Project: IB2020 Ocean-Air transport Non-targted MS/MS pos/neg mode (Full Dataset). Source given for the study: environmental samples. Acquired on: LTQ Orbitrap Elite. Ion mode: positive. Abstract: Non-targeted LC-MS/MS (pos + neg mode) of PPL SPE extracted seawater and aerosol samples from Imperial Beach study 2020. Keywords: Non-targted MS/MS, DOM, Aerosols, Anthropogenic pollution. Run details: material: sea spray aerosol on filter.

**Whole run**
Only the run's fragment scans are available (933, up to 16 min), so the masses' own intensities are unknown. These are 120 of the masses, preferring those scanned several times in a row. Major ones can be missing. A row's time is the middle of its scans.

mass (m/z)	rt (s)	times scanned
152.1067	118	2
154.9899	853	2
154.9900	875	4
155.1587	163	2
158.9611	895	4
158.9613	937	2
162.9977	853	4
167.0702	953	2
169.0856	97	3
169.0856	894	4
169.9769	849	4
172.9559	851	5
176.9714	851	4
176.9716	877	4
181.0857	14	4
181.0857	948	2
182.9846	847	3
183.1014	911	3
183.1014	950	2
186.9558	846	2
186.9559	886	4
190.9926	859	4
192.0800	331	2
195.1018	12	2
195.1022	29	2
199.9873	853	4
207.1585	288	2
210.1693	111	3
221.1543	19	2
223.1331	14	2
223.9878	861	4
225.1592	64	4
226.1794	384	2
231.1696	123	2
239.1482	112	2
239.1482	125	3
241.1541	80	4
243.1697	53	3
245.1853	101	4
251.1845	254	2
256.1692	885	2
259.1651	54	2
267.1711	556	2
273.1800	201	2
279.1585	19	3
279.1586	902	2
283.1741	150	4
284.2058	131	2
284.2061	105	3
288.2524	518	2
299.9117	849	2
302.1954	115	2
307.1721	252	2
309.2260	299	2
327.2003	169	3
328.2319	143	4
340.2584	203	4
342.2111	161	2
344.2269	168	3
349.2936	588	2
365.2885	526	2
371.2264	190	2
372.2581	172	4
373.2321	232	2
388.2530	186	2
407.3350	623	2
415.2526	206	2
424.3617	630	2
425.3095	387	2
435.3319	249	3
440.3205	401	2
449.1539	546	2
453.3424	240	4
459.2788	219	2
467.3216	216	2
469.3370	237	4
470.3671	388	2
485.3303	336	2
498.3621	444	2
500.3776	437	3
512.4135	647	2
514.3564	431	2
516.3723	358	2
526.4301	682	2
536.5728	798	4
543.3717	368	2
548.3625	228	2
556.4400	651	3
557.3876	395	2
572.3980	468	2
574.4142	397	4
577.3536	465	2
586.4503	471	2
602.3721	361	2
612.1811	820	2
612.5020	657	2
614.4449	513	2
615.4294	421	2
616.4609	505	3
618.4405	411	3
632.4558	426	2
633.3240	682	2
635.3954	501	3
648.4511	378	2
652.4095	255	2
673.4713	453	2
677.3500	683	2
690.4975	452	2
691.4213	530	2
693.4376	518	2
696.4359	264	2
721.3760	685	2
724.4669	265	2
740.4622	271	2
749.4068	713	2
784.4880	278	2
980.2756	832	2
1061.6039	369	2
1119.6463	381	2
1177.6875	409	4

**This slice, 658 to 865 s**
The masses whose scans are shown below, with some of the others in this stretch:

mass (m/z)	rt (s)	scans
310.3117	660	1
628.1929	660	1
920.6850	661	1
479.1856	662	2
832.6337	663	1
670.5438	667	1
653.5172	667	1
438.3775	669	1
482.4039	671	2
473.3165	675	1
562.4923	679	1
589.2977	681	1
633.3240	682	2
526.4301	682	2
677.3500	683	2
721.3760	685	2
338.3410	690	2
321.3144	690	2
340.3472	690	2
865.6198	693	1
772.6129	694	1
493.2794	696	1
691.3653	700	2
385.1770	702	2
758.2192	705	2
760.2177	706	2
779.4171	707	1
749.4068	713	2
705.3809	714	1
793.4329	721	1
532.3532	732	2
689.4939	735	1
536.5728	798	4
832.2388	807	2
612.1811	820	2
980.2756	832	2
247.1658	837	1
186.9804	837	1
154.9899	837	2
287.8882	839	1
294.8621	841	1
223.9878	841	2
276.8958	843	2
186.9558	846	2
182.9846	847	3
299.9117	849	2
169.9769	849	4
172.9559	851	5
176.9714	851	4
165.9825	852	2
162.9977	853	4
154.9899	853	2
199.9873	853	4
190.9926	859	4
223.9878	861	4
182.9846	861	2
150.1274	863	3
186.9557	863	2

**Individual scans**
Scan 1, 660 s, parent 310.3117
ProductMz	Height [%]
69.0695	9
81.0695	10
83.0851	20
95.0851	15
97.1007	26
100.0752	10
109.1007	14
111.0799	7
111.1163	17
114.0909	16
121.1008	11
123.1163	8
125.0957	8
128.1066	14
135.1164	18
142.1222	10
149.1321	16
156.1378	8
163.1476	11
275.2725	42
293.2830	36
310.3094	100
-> Fragments with one fitting formula: 156.1378 C9H18NO+, 142.1222 C8H16NO+, 128.1066 C7H14NO+, 125.0957 C8H13O+, 123.1163 C9H15+, 114.0909 C6H12NO+, 111.1163 C8H15+, 111.0799 C7H11O+, 109.1007 C8H13+, 100.0752 C5H10NO+, 97.1007 C7H13+, 95.0851 C7H11+, 83.0851 C6H11+, 81.0695 C6H9+, 69.0695 C5H9+. Formula: undetermined. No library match.

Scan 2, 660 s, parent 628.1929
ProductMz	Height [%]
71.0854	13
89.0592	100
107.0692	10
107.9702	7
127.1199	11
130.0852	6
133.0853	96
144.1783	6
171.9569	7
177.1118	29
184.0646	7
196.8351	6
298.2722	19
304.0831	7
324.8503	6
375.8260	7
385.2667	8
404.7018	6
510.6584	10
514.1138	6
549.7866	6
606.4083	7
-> Fragments with one fitting formula: 133.0853 C6H13O3+, 89.0592 C4H9O2+, 71.0854 C5H11+. Possible markers: 133.0853 (polyethylene glycol unit), 89.0592 (polyethylene glycol unit). Formula: undetermined. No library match.

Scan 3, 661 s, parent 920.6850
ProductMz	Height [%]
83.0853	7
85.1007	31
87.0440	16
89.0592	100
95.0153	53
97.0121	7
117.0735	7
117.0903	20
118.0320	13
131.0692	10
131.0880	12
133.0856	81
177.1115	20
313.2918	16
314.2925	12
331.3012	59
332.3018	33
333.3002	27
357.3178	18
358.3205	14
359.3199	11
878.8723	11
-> [M+NH4]+ of C46H94O16; a weak lead is CCCCCCCCCCCCCCCCOCCOCCOCCOCCOCCOCCOCCOCCOCCOCCOCCOCCOCCOCCOCCO or something close to it. A better scan would help confirm this. (p = 0.51).
Peaks:
- 83.0853: C6H11+
- 85.1007: C6H13+
- 87.0440: C4H7O2+
- 89.0592: C4H9O2+
- 117.0903: C6H13O2+
- 131.0692: C6H11O3+
- 133.0856: C6H13O3+
- 177.1115: C8H17O4+
- 358.3205: C25H42O+•
Structure candidates for C46H94O16 [M+NH4]+, most likely first:
- CCCCCCCCCCCCCCCCOCCOCCOCCOCCOCCOCCOCCOCCOCCOCCOCCOCCOCCOCCOCCO, p=0.30
- something else, p=0.70

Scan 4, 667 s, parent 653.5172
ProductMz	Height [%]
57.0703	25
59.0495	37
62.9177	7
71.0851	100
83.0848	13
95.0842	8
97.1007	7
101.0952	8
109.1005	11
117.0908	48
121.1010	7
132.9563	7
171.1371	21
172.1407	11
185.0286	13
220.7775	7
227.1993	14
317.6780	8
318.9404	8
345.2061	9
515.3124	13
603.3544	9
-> Likely formula C35H72O10 ([M+H]+, ion C35H73O10+). (p = 0.76).
Peaks:
- 57.0703: C4H9+
- 59.0495: C3H7O+
- 71.0851: C5H11+
- 83.0848: C6H11+
- 95.0842: C7H11+
- 97.1007: C7H13+
- 101.0952: C6H13O+
- 109.1005: C8H13+
- 117.0908: C6H13O2+
- 121.1010: C9H13+
- 171.1371: C10H19O2+
- 185.0286: C4H9O8+
- 227.1993: C14H27O2+
Structure candidates for C35H72O10 [M+H]+, most likely first:
- CCCCCCCCOCC(C)OCC(C)OCC(C)OCC(C)OCC(C)OCC(C)OCC(C)OCC(C)OCC(C)O (in silico), p=0.13
- something else, p=0.87

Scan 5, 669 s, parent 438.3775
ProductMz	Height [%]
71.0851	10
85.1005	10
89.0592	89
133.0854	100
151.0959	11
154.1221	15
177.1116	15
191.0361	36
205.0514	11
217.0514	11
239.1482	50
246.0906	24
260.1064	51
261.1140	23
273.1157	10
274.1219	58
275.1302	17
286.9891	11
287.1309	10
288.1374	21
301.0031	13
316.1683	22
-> Ion formula probably C23H52NO6+.

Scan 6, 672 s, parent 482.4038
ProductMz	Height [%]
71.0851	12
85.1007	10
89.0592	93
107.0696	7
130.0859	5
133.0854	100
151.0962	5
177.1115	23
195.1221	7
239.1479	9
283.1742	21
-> Likely formula C25H52O7 ([M+NH4]+, ion C25H56NO7+). (p = 0.88).
Peaks:
- 71.0851: C5H11+
- 85.1007: C6H13+
- 107.0696: C4H11O3+
- 151.0962: C6H15O4+
- 195.1221: C8H19O5+
- 239.1479: C10H23O6+
- 283.1742: C12H27O7+
Structure candidates for C25H52O7 [M+NH4]+, most likely first:
- CCCCCCCCCCCCCOCCOCCOCCOCCOCCOCCO, p=0.27
- CCCCCCCCCCCC(C)OCCOCCOCCOCCOCCOCCO (in silico), p=0.08
- something else, p=0.65

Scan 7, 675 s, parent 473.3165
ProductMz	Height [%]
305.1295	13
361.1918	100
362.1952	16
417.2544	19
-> Likely formula C29H45O3P ([M+H]+, ion C29H46O3P+). (p = 0.76).
Peaks:
- 305.1295: C17H22O3P+
- 361.1918: C21H30O3P+
- 417.2544: C25H38O3P+ (C4H8 lost)

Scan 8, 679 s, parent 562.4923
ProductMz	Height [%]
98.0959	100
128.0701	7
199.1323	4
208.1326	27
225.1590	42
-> Tentative formulas, best first: C34H64N3O3+, score 0.84. The first would be C34H63N3O3 as [M+H]+. Under C34H64N3O3+: peaks explained: 225.1590 C12H21N2O2+, 208.1326 C12H18NO2+, 199.1323 C11H19O3+, 128.0701 C6H10NO2+, 98.0959 C6H12N+. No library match.

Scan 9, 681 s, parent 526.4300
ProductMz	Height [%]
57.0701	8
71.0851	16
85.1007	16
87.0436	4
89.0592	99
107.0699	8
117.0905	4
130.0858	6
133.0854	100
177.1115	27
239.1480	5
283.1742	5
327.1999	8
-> [M+NH4]+ of C27H56O8; a weak lead is CCCCCCCCCCCCCOCCOCCOCCOCCOCCOCCOCCO or something close to it. (p = 0.68). Likely class: Organooxygen compounds.
Peaks:
- 57.0701: C4H9+
- 71.0851: C5H11+
- 85.1007: C6H13+
- 87.0436: C4H7O2+
- 107.0699: C4H11O3+
- 117.0905: C6H13O2+
- 239.1480: C10H23O6+
- 283.1742: C12H27O7+
- 327.1999: C14H31O8+

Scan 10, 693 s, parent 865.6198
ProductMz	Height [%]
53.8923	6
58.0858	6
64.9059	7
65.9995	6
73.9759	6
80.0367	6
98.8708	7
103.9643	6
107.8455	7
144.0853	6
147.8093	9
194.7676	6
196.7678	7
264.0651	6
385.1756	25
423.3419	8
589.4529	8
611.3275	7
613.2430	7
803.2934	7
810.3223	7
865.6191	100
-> Ion formula C44H90NaO14+; adduct and structure open. Another ion of the same compound would help confirm this.

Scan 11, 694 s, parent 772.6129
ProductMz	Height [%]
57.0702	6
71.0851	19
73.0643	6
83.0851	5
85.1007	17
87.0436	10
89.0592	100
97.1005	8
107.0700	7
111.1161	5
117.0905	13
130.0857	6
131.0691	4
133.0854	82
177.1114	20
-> [M+NH4]+ of C40H82O12; a weak lead is CCCCCCCCCCCCCCCCCCOCCOCCOCCOCCOCCOCCOCCOCCOCCOCCOCCO or something close to it. (p = 0.56).
Peaks:
- 57.0702: C4H9+
- 71.0851: C5H11+
- 73.0643: C4H9O+
- 83.0851: C6H11+
- 85.1007: C6H13+
- 87.0436: C4H7O2+
- 89.0592: C4H9O2+
- 97.1005: C7H13+
- 107.0700: C4H11O3+
- 111.1161: C8H15+
- 117.0905: C6H13O2+
- 131.0691: C6H11O3+
- 133.0854: C6H13O3+
- 177.1114: C8H17O4+

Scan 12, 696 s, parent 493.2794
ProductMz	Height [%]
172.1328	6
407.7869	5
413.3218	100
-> Likely formula C22H46O8S ([M+Na]+, ion C22H46NaO8S+). A better scan would help confirm this. (p = 0.86).
Peaks:
- 413.3218: C22H46NaO5+ (SO3 lost)

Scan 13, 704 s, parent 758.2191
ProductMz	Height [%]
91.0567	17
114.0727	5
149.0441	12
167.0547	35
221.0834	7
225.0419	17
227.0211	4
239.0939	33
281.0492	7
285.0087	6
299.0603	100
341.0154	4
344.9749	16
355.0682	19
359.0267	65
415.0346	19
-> Likely siloxane background ion. (p = 0.95)

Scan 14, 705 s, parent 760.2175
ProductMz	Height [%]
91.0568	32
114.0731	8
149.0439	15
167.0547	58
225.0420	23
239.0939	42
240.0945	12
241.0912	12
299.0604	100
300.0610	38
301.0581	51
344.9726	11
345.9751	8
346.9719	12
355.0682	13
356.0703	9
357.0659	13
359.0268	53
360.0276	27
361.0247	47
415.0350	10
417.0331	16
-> Likely siloxane background ion. (p = 0.95)

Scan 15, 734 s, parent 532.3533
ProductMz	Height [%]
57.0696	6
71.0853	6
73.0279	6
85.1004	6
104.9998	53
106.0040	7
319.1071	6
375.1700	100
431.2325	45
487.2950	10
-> Precursor loses C2H7N to 487.2950. Fragments with one fitting formula: 85.1004 C6H13+, 73.0279 C3H5O2+, 71.0853 C5H11+, 57.0696 C4H9+. Formula: undetermined. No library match.

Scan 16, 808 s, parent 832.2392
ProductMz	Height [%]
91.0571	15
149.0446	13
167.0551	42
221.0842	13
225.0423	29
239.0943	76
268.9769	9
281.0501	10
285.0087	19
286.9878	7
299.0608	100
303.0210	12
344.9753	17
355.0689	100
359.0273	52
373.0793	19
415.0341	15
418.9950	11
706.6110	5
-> Likely siloxane background ion. (p = 0.95)

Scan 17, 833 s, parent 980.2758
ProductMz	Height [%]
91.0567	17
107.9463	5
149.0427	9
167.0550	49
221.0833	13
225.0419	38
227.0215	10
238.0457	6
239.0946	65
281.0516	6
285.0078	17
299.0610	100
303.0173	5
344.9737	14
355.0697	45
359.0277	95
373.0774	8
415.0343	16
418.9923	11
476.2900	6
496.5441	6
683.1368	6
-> Likely siloxane background ion. (p = 0.95)

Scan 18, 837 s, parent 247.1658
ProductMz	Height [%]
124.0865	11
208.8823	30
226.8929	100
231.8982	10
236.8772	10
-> Likely inorganic or metal-containing ion. (p = 0.80)

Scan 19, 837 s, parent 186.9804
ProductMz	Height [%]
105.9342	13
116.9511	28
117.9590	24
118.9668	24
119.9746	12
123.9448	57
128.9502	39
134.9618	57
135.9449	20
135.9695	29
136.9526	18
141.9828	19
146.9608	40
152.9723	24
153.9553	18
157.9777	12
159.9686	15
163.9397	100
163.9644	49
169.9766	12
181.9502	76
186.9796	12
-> Likely inorganic or metal-containing ion. (p = 0.80)

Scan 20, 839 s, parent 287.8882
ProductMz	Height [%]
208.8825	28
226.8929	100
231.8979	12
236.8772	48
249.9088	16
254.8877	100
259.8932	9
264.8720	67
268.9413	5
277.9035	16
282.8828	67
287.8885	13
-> Likely inorganic or metal-containing ion. (p = 0.80)

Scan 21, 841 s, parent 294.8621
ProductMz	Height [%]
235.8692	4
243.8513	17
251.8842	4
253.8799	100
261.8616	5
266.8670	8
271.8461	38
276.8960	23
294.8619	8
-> Likely inorganic or metal-containing ion. (p = 0.80)

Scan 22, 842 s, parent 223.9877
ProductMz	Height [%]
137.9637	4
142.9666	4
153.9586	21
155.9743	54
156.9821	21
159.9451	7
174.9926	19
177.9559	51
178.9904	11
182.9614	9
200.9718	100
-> Likely inorganic or metal-containing ion. (p = 0.80)

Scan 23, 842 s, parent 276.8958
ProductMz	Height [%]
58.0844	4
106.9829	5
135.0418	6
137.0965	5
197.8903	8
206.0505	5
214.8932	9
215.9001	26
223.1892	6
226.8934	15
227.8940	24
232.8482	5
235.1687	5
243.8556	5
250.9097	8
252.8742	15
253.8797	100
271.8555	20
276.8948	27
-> Likely inorganic or metal-containing ion. (p = 0.80)

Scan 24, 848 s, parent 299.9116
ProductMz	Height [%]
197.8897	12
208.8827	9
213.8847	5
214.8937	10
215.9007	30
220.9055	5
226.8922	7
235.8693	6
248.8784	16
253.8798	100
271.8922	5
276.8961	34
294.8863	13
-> Likely inorganic or metal-containing ion. (p = 0.80)

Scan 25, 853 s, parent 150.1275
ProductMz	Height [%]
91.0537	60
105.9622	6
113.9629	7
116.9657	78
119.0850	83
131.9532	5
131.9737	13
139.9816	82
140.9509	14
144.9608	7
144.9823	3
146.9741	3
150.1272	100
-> Ion formula C10H16N+; adduct and structure open.

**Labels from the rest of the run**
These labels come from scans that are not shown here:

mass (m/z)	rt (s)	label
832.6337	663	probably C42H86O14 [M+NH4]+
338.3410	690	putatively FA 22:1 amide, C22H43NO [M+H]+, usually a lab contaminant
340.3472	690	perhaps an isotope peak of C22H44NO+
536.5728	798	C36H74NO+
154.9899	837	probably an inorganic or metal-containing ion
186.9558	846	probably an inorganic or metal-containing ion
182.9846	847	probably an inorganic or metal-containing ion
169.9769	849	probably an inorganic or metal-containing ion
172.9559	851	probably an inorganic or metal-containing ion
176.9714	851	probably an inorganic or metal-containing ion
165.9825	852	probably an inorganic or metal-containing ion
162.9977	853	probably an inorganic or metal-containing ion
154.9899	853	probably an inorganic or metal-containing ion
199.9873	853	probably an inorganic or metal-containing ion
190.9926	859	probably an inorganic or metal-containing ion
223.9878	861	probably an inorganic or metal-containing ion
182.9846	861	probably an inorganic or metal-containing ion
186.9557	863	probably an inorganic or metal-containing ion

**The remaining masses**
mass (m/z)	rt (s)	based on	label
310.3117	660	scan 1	unlabelled
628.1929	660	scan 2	unlabelled
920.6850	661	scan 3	tentatively CCCCCCCCCCCCCCCCOCCOCCOCCOCCOCCOCCOCCOCCOCCOCCOCCOCCOCCOCCOCCO or an isomer, C46H94O16 [M+NH4]+, usually a lab contaminant
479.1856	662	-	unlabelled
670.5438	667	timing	probably [M+NH4]+ of the molecule that gives 653.5172 (C35H72O10)
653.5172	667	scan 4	probably C35H72O10 [M+H]+
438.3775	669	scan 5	tentatively C23H52NO6+
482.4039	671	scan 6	probably C25H52O7 [M+NH4]+
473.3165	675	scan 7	probably C29H45O3P [M+H]+
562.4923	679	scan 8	unlabelled
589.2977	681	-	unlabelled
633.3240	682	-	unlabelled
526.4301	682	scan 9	tentatively CCCCCCCCCCCCCOCCOCCOCCOCCOCCOCCOCCO or an isomer, C27H56O8 [M+NH4]+, usually a lab contaminant
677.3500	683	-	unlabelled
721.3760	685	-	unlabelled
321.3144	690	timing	probably [M+H-NH3]+ of the molecule that gives 338.3410 (putatively FA 22:1 amide), usually a lab contaminant
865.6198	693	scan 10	probably C44H90NaO14+
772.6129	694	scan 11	tentatively CCCCCCCCCCCCCCCCCCOCCOCCOCCOCCOCCOCCOCCOCCOCCOCCOCCO or an isomer, C40H82O12 [M+NH4]+, usually a lab contaminant
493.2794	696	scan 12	probably C22H46O8S [M+Na]+
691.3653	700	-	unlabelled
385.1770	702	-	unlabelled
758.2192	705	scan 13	probably a siloxane background ion
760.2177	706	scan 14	probably a siloxane background ion
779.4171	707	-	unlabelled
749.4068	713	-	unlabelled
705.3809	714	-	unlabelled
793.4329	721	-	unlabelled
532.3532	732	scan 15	unlabelled
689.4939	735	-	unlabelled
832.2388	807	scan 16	probably a siloxane background ion
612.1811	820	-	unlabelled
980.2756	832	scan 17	probably a siloxane background ion
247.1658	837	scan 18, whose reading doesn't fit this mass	unlabelled
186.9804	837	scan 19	probably an inorganic or metal-containing ion
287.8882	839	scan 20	probably an inorganic or metal-containing ion
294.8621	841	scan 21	probably an inorganic or metal-containing ion
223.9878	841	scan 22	probably an inorganic or metal-containing ion
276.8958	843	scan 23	probably an inorganic or metal-containing ion
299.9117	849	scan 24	probably an inorganic or metal-containing ion
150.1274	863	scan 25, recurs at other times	probably C10H16N+ (perhaps background, or a peak's tail)

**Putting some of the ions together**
- At 667 s, 2 masses probably come from one molecule, C35H72O10: 653.5172 [M+H]+ and 670.5438 [M+NH4]+.
- At 690 s, 2 masses probably come from one molecule, putatively FA 22:1 amide (C22H43NO), usually a lab contaminant: 338.3410 [M+H]+ and 321.3144 [M+H-NH3]+.